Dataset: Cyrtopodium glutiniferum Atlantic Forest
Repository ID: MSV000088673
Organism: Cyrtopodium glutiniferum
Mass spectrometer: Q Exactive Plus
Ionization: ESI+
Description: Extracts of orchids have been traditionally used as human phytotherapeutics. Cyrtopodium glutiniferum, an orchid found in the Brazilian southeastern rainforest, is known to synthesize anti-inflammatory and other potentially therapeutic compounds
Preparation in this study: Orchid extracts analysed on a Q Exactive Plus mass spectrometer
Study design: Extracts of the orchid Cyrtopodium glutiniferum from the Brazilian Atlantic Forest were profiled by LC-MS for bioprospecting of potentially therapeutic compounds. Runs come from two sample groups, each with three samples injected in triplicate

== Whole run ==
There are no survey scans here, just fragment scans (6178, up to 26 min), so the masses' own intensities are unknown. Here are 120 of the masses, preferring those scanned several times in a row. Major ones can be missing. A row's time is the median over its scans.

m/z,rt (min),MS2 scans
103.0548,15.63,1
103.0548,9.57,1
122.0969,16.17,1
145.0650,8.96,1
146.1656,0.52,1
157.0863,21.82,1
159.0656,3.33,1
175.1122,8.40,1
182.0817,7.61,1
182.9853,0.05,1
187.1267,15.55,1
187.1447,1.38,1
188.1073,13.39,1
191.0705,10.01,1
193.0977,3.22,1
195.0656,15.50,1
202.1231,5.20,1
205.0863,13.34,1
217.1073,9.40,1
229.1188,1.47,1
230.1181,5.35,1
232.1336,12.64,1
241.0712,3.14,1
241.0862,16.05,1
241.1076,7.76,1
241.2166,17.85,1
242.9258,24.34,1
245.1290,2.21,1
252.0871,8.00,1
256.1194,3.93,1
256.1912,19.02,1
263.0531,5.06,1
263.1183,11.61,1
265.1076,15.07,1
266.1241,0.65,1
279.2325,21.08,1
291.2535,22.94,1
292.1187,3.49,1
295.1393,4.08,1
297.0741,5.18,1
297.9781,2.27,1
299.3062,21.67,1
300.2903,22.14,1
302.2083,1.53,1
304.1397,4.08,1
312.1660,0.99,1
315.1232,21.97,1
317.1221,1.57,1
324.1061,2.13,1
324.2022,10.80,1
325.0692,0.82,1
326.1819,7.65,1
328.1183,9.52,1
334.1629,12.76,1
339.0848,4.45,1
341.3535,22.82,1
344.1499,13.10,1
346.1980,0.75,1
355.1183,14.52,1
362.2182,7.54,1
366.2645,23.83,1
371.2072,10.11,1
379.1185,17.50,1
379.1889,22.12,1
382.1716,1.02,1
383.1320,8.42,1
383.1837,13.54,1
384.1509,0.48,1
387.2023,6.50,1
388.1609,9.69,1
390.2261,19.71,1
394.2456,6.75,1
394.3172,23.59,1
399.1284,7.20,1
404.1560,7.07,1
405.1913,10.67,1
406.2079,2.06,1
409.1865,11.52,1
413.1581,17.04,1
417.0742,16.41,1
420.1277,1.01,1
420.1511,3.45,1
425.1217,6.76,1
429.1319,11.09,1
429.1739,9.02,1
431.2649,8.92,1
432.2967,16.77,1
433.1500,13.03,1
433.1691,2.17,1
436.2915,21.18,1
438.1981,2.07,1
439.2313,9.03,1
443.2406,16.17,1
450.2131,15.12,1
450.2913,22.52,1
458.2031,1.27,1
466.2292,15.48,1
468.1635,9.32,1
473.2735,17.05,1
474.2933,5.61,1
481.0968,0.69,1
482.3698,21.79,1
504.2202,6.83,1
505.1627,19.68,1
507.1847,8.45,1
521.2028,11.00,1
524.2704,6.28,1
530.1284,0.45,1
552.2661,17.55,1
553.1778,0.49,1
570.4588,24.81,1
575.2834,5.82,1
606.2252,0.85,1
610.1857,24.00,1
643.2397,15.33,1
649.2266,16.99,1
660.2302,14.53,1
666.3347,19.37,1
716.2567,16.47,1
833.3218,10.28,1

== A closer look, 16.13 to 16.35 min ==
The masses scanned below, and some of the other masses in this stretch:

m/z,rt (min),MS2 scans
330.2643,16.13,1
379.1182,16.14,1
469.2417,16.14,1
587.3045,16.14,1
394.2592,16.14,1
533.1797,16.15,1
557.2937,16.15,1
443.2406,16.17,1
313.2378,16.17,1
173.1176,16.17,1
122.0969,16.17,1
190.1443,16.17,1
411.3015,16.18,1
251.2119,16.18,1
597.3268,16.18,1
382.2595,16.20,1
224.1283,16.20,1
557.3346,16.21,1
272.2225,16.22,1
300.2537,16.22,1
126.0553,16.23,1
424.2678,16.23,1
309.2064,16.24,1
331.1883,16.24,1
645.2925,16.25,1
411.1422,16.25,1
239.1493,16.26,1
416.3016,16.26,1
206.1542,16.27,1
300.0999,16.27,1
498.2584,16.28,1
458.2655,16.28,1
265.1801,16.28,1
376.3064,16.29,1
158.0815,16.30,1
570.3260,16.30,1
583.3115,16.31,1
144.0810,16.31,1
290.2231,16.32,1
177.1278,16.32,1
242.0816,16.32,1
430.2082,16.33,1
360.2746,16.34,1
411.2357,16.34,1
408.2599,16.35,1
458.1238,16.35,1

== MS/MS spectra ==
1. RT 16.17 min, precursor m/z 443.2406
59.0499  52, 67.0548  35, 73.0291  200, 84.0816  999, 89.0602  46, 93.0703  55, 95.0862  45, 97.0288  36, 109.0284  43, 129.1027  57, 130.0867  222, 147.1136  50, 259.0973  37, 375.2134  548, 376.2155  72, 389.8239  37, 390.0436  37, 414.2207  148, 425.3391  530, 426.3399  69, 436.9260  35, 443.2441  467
Fragments with one fitting formula: 130.0867 C6H12NO2+, 129.1027 C6H13N2O+, 93.0703 C7H9+, 84.0816 C5H10N+, 73.0291 C3H5O2+, 59.0499 C3H7O+.

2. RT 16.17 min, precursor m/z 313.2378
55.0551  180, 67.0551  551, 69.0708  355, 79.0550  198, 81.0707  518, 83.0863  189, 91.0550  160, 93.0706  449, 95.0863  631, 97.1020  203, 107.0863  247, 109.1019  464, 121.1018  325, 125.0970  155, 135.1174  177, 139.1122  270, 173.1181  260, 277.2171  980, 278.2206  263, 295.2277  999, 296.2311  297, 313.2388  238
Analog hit: FA 18:2;O3 | [M+H-H2O]+ | delta +2.0157 | +H2. That gives C18H33O4+. Probably two more hydrogens (a reduced form); the site is not known. The link is tentative.
Fragment ions:
313.2388 C18H33O4+ precursor
295.2277 C18H31O3+
277.2171 C18H29O2+
139.1122 C9H15O+
135.1174 C10H15+
125.0970 C8H13O+
121.1018 C9H13+
109.1019 C8H13+
107.0863 C8H11+
97.1020 C7H13+
95.0863 C7H11+
93.0706 C7H9+
91.0550 C7H7+
83.0863 C6H11+
81.0707 C6H9+
79.0550 C6H7+
69.0708 C5H9+
67.0551 C5H7+
55.0551 C4H7+

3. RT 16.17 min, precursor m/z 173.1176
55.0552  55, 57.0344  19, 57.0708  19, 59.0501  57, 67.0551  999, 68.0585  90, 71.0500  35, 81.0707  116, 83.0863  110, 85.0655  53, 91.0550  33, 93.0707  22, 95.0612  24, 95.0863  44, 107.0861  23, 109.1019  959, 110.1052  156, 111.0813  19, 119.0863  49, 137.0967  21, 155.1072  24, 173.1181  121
Likely formula C9H16O3 ([M+H]+, ion C9H17O3+). Confidence 0.96.
Possible structures for C9H16O3 [M+H]+ (probability):
FA 9:1+1O, O=CCCCCCCCC(=O)O: 0.14
other: 0.86
Fragment ions:
173.1181 C9H17O3+ precursor
119.0863 C9H11+
109.1019 C8H13+
95.0863 C7H11+
85.0655 C5H9O+
83.0863 C6H11+
81.0707 C6H9+
67.0551 C5H7+
59.0501 C3H7O+
55.0552 C4H7+

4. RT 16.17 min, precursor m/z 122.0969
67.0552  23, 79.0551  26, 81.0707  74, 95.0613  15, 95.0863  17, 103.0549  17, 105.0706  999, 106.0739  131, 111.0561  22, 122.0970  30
The ion is C8H12N+. Confidence 1.00.
Fragment ions:
122.0970 C8H12N+ precursor
105.0706 C8H9+
81.0707 C6H9+

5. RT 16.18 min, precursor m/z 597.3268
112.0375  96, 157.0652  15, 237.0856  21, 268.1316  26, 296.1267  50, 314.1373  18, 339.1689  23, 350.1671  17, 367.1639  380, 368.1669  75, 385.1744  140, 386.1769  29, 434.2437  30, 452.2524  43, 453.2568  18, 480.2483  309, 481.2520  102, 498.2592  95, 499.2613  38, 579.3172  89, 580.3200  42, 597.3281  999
Likely formula C30H46N4O7 ([M+Na]+, ion C30H46N4NaO7+). Confidence 0.97.
Fragment ions:
597.3281 C30H46N4NaO7+ precursor
579.3172 C30H44N4NaO6+
498.2592 C25H37N3NaO6+
480.2483 C25H35N3NaO5+
452.2524 C21H37N2NaO7+•
434.2437 C24H33N3NaO3+
237.0856 C9H14N2NaO4+
157.0652 C11H9O+
112.0375 C3H7NNaO2+

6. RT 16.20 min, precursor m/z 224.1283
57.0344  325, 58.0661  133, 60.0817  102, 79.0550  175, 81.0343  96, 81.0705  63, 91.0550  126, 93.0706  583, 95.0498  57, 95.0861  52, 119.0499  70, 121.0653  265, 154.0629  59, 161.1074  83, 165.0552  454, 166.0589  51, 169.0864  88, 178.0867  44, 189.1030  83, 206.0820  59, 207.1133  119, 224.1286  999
The ion is C12H18NO3+. Confidence 1.00.
Possible structures for C12H18NO3 [M]+ (probability):
tyrosine betaine, C[N+](C)(C)C(Cc1ccc(O)cc1)C(=O)O: 0.10
C[N+](C)(C)CC(OC(=O)O)c1ccccc1 (in silico): 0.05
other: 0.85
Fragment ions:
224.1286 C12H18NO3+ precursor
178.0867 C10H12NO2+
169.0864 C9H13O3+
165.0552 C9H9O3+
154.0629 C8H10O3+•
121.0653 C8H9O+
119.0499 C8H7O+
95.0861 C7H11+
95.0498 C6H7O+
93.0706 C7H9+
91.0550 C7H7+
81.0705 C6H9+
81.0343 C5H5O+
79.0550 C6H7+
60.0817 C3H10N+
58.0661 C3H8N+
57.0344 C3H5O+

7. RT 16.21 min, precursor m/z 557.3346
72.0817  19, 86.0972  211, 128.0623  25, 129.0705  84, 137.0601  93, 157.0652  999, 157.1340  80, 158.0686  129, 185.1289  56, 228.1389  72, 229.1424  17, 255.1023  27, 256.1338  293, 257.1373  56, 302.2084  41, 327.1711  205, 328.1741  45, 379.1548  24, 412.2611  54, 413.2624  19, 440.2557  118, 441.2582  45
Likely formula C30H44N4O6 ([M+H]+, ion C30H45N4O6+). Confidence 0.95.
Fragment ions:
440.2557 C25H34N3O4+
412.2611 C24H34N3O3+
302.2084 C14H28N3O4+
256.1338 C16H18NO2+
228.1389 C15H18NO+
185.1289 C9H17N2O2+
157.1340 C8H17N2O+
157.0652 C11H9O+
137.0601 C8H9O2+
129.0705 C10H9+
86.0972 C5H12N+

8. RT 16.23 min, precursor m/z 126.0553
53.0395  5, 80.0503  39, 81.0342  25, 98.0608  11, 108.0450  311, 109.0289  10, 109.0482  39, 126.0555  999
The ion is C6H8NO2+. Confidence 1.00.
Fragment ions:
126.0555 C6H8NO2+ precursor
108.0450 C6H6NO+
81.0342 C5H5O+
80.0503 C5H6N+

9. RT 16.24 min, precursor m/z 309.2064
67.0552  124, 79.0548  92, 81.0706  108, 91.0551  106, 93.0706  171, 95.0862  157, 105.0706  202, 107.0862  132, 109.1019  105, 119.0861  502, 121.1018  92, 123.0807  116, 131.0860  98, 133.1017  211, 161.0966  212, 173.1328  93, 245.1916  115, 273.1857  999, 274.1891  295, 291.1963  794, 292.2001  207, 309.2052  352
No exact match. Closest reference: FA 18:2;O3 ([M+H-2H2O]+ 293.2111), shifted by +15.9949 (+O). That gives C18H29O4+. The link is tentative.
Fragment ions:
309.2052 C18H29O4+ precursor
291.1963 C18H27O3+
273.1857 C18H25O2+
245.1916 C17H25O+
173.1328 C13H17+
161.0966 C11H13O+
133.1017 C10H13+
131.0860 C10H11+
123.0807 C8H11O+
121.1018 C9H13+
119.0861 C9H11+
109.1019 C8H13+
107.0862 C8H11+
105.0706 C8H9+
95.0862 C7H11+
93.0706 C7H9+
91.0551 C7H7+
81.0706 C6H9+
79.0548 C6H7+
67.0552 C5H7+

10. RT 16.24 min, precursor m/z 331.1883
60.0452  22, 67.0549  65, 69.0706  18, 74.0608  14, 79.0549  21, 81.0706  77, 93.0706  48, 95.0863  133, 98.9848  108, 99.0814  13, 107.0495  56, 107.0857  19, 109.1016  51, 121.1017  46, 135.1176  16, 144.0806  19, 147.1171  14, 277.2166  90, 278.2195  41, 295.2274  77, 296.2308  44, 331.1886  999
The ion is C18H28NaO4+. This ion alone may not settle the call. Confidence 0.98.
Fragment ions:
331.1886 C18H28NaO4+ precursor
147.1171 C11H15+
135.1176 C10H15+
121.1017 C9H13+
109.1016 C8H13+
107.0857 C8H11+
107.0495 C7H7O+
99.0814 C6H11O+
95.0863 C7H11+
93.0706 C7H9+
81.0706 C6H9+
79.0549 C6H7+
69.0706 C5H9+
67.0549 C5H7+

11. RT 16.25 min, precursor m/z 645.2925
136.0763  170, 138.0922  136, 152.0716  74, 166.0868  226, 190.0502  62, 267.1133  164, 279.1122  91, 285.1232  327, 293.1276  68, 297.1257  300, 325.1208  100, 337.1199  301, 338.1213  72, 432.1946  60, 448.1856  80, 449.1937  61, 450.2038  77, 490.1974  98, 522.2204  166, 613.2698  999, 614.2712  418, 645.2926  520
Likely formula C35H40N4O8 ([M+H]+, ion C35H41N4O8+). Confidence 0.97.
Fragment ions:
645.2926 C35H41N4O8+ precursor
613.2698 C34H37N4O7+
450.2038 C25H28N3O5+
432.1946 C25H26N3O4+
337.1199 C19H17N2O4+
325.1208 C18H17N2O4+
297.1257 C17H17N2O3+
285.1232 C13H19NO6+•
267.1133 C16H15N2O2+
190.0502 C10H8NO3+
166.0868 C9H12NO2+
152.0716 C8H10NO2+
138.0922 C8H12NO+
136.0763 C8H10NO+

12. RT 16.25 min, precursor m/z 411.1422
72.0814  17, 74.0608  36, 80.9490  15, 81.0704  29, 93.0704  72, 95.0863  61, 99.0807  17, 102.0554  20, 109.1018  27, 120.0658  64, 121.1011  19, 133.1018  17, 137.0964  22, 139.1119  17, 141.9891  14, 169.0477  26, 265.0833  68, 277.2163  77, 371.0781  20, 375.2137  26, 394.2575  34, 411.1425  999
Likely formula C21H24O7 ([M+Na]+, ion C21H24NaO7+).

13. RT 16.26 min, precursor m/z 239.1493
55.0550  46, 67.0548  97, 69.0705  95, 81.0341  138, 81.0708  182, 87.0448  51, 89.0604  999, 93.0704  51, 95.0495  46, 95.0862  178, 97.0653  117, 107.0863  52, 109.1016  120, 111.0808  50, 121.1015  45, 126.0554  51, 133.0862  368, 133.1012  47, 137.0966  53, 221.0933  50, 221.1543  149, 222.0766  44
Likely formula C10H22O6 ([M+H]+, ion C10H23O6+). Confidence 0.99.
Possible structures for C10H22O6 [M+H]+ (probability):
pentaethylene glycol, OCCOCCOCCOCCOCCO: 0.07
2-[1-[1-[1-(2-hydroxyethoxy)ethoxy]ethoxy]ethoxy]ethanol, CC(OCCO)OC(C)OC(C)OCCO: 0.05
other: 0.88
Fragment ions:
137.0966 C9H13O+
133.0862 C6H13O3+
121.1015 C9H13+
111.0808 C7H11O+
109.1016 C8H13+
107.0863 C8H11+
97.0653 C6H9O+
95.0862 C7H11+
95.0495 C6H7O+
93.0704 C7H9+
89.0604 C4H9O2+
87.0448 C4H7O2+
81.0708 C6H9+
81.0341 C5H5O+
69.0705 C5H9+
67.0548 C5H7+
55.0550 C4H7+

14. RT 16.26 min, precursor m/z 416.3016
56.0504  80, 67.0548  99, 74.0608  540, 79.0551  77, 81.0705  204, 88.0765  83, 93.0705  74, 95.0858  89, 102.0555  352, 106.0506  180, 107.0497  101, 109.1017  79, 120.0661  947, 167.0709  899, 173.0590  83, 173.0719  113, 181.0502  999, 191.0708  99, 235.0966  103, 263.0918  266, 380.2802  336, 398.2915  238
Likely formula C22H41NO6 ([M+H]+, ion C22H42NO6+). Confidence 0.93.
Fragment ions:
398.2915 C22H40NO5+
191.0708 C11H11O3+
181.0502 C9H9O4+
167.0709 C9H11O3+
120.0661 C4H10NO3+
109.1017 C8H13+
107.0497 C7H7O+
106.0506 C3H8NO3+
102.0555 C4H8NO2+
95.0858 C7H11+
93.0705 C7H9+
88.0765 C4H10NO+
81.0705 C6H9+
79.0551 C6H7+
74.0608 C3H8NO+
67.0548 C5H7+
56.0504 C3H6N+

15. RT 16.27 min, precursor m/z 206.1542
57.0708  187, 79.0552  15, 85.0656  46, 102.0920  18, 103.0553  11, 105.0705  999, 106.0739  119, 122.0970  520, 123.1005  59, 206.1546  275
Likely formula C13H19NO ([M+H]+, ion C13H20NO+). Confidence 0.98. Likely class: Fatty Acyls.
Possible structures for C13H19NO [M+H]+ (probability):
N-(2-phenylethyl)pentanamide, CCCCC(=O)NCCc1ccccc1: 0.19
3-methyl-n-(2-phenylethyl)butanamide, CC(C)CC(=O)NCCc1ccccc1: 0.19
2-Methylbutyric acid 2-phenylethylamide, CCC(C)C(=O)NCCc1ccccc1: 0.03
other: 0.59
Fragment ions:
206.1546 C13H20NO+ precursor
122.0970 C8H12N+
105.0705 C8H9+
85.0656 C5H9O+
57.0708 C4H9+

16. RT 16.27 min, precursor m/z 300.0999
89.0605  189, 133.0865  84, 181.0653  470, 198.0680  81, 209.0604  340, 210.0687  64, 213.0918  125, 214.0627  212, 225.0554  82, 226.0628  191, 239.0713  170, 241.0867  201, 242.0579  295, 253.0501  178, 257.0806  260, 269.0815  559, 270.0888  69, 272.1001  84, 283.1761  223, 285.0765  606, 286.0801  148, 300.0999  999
Fragments with one fitting formula: 133.0865 C6H13O3+, 89.0605 C4H9O2+.

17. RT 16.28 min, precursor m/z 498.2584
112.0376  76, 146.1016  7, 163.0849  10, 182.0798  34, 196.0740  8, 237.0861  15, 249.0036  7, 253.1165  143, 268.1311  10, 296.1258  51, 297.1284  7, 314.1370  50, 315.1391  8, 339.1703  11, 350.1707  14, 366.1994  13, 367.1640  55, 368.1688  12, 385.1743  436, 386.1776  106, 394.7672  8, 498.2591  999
Likely formula C25H37N3O6 ([M+Na]+, ion C25H37N3NaO6+). Confidence 0.84.
Fragment ions:
498.2591 C25H37N3NaO6+ precursor
385.1743 C19H26N2NaO5+
367.1640 C19H24N2NaO4+
296.1258 C13H18N3O5+
253.1165 C10H18N2NaO4+
182.0798 C7H13NNaO3+
112.0376 C3H7NNaO2+

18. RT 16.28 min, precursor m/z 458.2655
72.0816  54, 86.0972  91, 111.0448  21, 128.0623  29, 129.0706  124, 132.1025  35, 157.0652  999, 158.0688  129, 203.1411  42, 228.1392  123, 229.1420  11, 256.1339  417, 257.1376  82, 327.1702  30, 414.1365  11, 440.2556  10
Likely formula C25H35N3O5 ([M+H]+, ion C25H36N3O5+). Confidence 0.78.
Fragment ions:
256.1339 C16H18NO2+
228.1392 C15H18NO+
203.1411 C9H19N2O3+
157.0652 C11H9O+
129.0706 C10H9+
86.0972 C5H12N+
72.0816 C4H10N+

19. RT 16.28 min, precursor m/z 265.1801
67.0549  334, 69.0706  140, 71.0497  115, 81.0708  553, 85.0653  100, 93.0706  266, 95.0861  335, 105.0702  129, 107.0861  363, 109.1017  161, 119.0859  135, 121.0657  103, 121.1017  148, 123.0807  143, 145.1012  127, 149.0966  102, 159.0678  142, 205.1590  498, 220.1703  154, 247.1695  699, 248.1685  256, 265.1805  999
The ion is C16H25O3+. Confidence 1.00.
Fragment ions:
265.1805 C16H25O3+ precursor
205.1590 C14H21O+
149.0966 C10H13O+
145.1012 C11H13+
123.0807 C8H11O+
121.1017 C9H13+
121.0657 C8H9O+
119.0859 C9H11+
109.1017 C8H13+
107.0861 C8H11+
105.0702 C8H9+
95.0861 C7H11+
93.0706 C7H9+
85.0653 C5H9O+
81.0708 C6H9+
71.0497 C4H7O+
69.0706 C5H9+
67.0549 C5H7+

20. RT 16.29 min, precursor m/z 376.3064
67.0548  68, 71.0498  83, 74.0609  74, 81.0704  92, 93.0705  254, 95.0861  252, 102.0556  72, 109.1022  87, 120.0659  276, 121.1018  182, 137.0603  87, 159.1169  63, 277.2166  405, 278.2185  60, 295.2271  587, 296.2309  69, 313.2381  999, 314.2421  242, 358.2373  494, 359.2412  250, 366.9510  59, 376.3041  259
Fragments with one fitting formula: 121.1018 C9H13+, 120.0659 C4H10NO3+, 109.1022 C8H13+, 102.0556 C4H8NO2+, 95.0861 C7H11+, 93.0705 C7H9+, 81.0704 C6H9+, 74.0609 C3H8NO+, 71.0498 C4H7O+, 67.0548 C5H7+.

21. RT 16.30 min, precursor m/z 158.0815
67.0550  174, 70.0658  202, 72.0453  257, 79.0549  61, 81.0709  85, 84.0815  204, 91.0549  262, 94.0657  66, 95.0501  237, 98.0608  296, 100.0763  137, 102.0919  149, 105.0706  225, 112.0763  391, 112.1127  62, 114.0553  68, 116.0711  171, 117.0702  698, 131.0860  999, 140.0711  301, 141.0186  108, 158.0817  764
Likely formula C7H11NO3 ([M+H]+, ion C7H12NO3+). Confidence 0.75.
Fragment ions:
158.0817 C7H12NO3+ precursor
140.0711 C7H10NO2+
116.0711 C5H10NO2+
114.0553 C5H8NO2+
112.0763 C6H10NO+
102.0919 C5H12NO+
100.0763 C5H10NO+
98.0608 C5H8NO+
95.0501 C6H7O+
94.0657 C6H8N+
84.0815 C5H10N+
81.0709 C6H9+
79.0549 C6H7+
72.0453 C3H6NO+
70.0658 C4H8N+
67.0550 C5H7+

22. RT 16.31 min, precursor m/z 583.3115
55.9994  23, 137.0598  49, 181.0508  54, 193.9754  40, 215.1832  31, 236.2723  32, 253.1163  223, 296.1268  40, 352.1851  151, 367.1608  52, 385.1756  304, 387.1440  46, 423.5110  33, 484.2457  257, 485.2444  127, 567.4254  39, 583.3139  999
Likely formula C29H44N4O7 ([M+Na]+, ion C29H44N4NaO7+). Confidence 0.92.
Fragment ions:
583.3139 C29H44N4NaO7+ precursor
387.1440 C19H24NaO7+
385.1756 C19H26N2NaO5+
367.1608 C14H24N4NaO6+
352.1851 C15H27N3NaO5+
296.1268 C16H19NNaO3+
181.0508 C9H9O4+
137.0598 C8H9O2+

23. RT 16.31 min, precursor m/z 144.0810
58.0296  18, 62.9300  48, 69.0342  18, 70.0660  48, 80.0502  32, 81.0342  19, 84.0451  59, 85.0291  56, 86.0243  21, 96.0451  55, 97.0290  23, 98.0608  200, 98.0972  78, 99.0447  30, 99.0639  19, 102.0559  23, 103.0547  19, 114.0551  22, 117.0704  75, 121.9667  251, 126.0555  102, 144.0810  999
Best ion formula, uncertain: C10H10N+.

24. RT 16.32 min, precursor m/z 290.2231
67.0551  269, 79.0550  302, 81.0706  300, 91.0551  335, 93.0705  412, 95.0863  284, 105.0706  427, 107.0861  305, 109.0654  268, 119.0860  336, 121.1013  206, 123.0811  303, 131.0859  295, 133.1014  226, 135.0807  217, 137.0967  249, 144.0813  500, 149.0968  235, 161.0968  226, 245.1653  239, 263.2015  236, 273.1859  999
Losses from the precursor: C2H7N to 245.1653. Fragments with one fitting formula: 149.0968 C10H13O+, 144.0813 C10H10N+, 137.0967 C9H13O+, 133.1014 C10H13+, 131.0859 C10H11+, 123.0811 C8H11O+, 119.0860 C9H11+, 109.0654 C7H9O+, 107.0861 C8H11+, 105.0706 C8H9+, 95.0863 C7H11+, 93.0705 C7H9+, 91.0551 C7H7+, 81.0706 C6H9+, 79.0550 C6H7+. Tentative formulas, best first: C17H28N3O+ 0.41.

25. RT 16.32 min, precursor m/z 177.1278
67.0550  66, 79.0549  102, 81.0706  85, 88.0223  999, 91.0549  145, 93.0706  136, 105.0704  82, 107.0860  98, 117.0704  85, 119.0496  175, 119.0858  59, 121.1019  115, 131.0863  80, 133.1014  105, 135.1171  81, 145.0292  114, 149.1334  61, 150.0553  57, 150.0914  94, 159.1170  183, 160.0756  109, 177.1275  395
The ion is C12H17O+.

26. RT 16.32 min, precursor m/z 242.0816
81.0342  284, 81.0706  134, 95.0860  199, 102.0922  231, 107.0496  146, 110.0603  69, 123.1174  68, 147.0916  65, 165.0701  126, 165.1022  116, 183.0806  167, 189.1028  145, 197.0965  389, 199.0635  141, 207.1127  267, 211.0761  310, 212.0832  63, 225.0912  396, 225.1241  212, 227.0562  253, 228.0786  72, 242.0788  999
Fragments with one fitting formula: 110.0603 C6H8NO+, 107.0496 C7H7O+, 102.0922 C5H12NO+, 81.0342 C5H5O+.

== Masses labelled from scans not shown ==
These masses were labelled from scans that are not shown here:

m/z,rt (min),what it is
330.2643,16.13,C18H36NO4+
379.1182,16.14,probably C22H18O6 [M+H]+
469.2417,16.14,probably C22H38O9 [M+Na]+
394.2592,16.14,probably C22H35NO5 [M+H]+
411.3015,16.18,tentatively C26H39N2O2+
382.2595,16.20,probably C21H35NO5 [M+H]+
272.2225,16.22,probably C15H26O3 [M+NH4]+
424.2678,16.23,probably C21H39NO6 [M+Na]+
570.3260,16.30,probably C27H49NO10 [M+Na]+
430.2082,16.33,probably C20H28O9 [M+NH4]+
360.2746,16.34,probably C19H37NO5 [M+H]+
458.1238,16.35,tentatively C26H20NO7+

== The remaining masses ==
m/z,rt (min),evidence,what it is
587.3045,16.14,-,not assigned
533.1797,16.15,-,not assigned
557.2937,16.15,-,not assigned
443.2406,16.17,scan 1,not assigned
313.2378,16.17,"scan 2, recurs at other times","C18H33O4+ (perhaps background, or a peak's tail)"
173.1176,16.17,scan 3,probably C9H16O3 [M+H]+
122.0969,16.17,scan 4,C8H12N+
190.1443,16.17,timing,probably [M+NH4]+ of the molecule that gives 173.1176 (C9H16O3)
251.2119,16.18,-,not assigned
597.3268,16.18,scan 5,probably C30H46N4O7 [M+Na]+
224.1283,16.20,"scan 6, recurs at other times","C12H18NO3+ (perhaps background, or a peak's tail)"
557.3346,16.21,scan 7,probably C30H44N4O6 [M+H]+
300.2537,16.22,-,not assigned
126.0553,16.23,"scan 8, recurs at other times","C6H8NO2+ (perhaps background, or a peak's tail)"
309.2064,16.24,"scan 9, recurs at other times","C18H29O4+ (perhaps background, or a peak's tail)"
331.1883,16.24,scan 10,probably C18H28NaO4+
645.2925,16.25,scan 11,probably C35H40N4O8 [M+H]+
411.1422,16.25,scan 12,probably C21H24O7 [M+Na]+
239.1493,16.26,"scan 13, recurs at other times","probably C10H22O6 [M+H]+ (perhaps background, or a peak's tail)"
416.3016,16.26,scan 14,probably C22H41NO6 [M+H]+
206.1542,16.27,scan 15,probably C13H19NO [M+H]+
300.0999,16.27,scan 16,not assigned
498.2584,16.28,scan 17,probably C25H37N3O6 [M+Na]+
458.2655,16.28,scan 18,probably C25H35N3O5 [M+H]+
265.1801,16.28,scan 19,C16H25O3+
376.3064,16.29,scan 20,not assigned
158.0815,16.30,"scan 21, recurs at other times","probably C7H11NO3 [M+H]+ (perhaps background, or a peak's tail)"
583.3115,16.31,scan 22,probably C29H44N4O7 [M+Na]+
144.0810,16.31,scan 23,tentatively C10H10N+
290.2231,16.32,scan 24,not assigned
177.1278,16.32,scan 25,probably C12H17O+
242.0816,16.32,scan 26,not assigned
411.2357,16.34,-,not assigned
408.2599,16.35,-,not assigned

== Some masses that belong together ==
- At 16.17 min, 2 masses probably come from one molecule, C9H16O3: 173.1176 [M+H]+ and 190.1443 [M+NH4]+.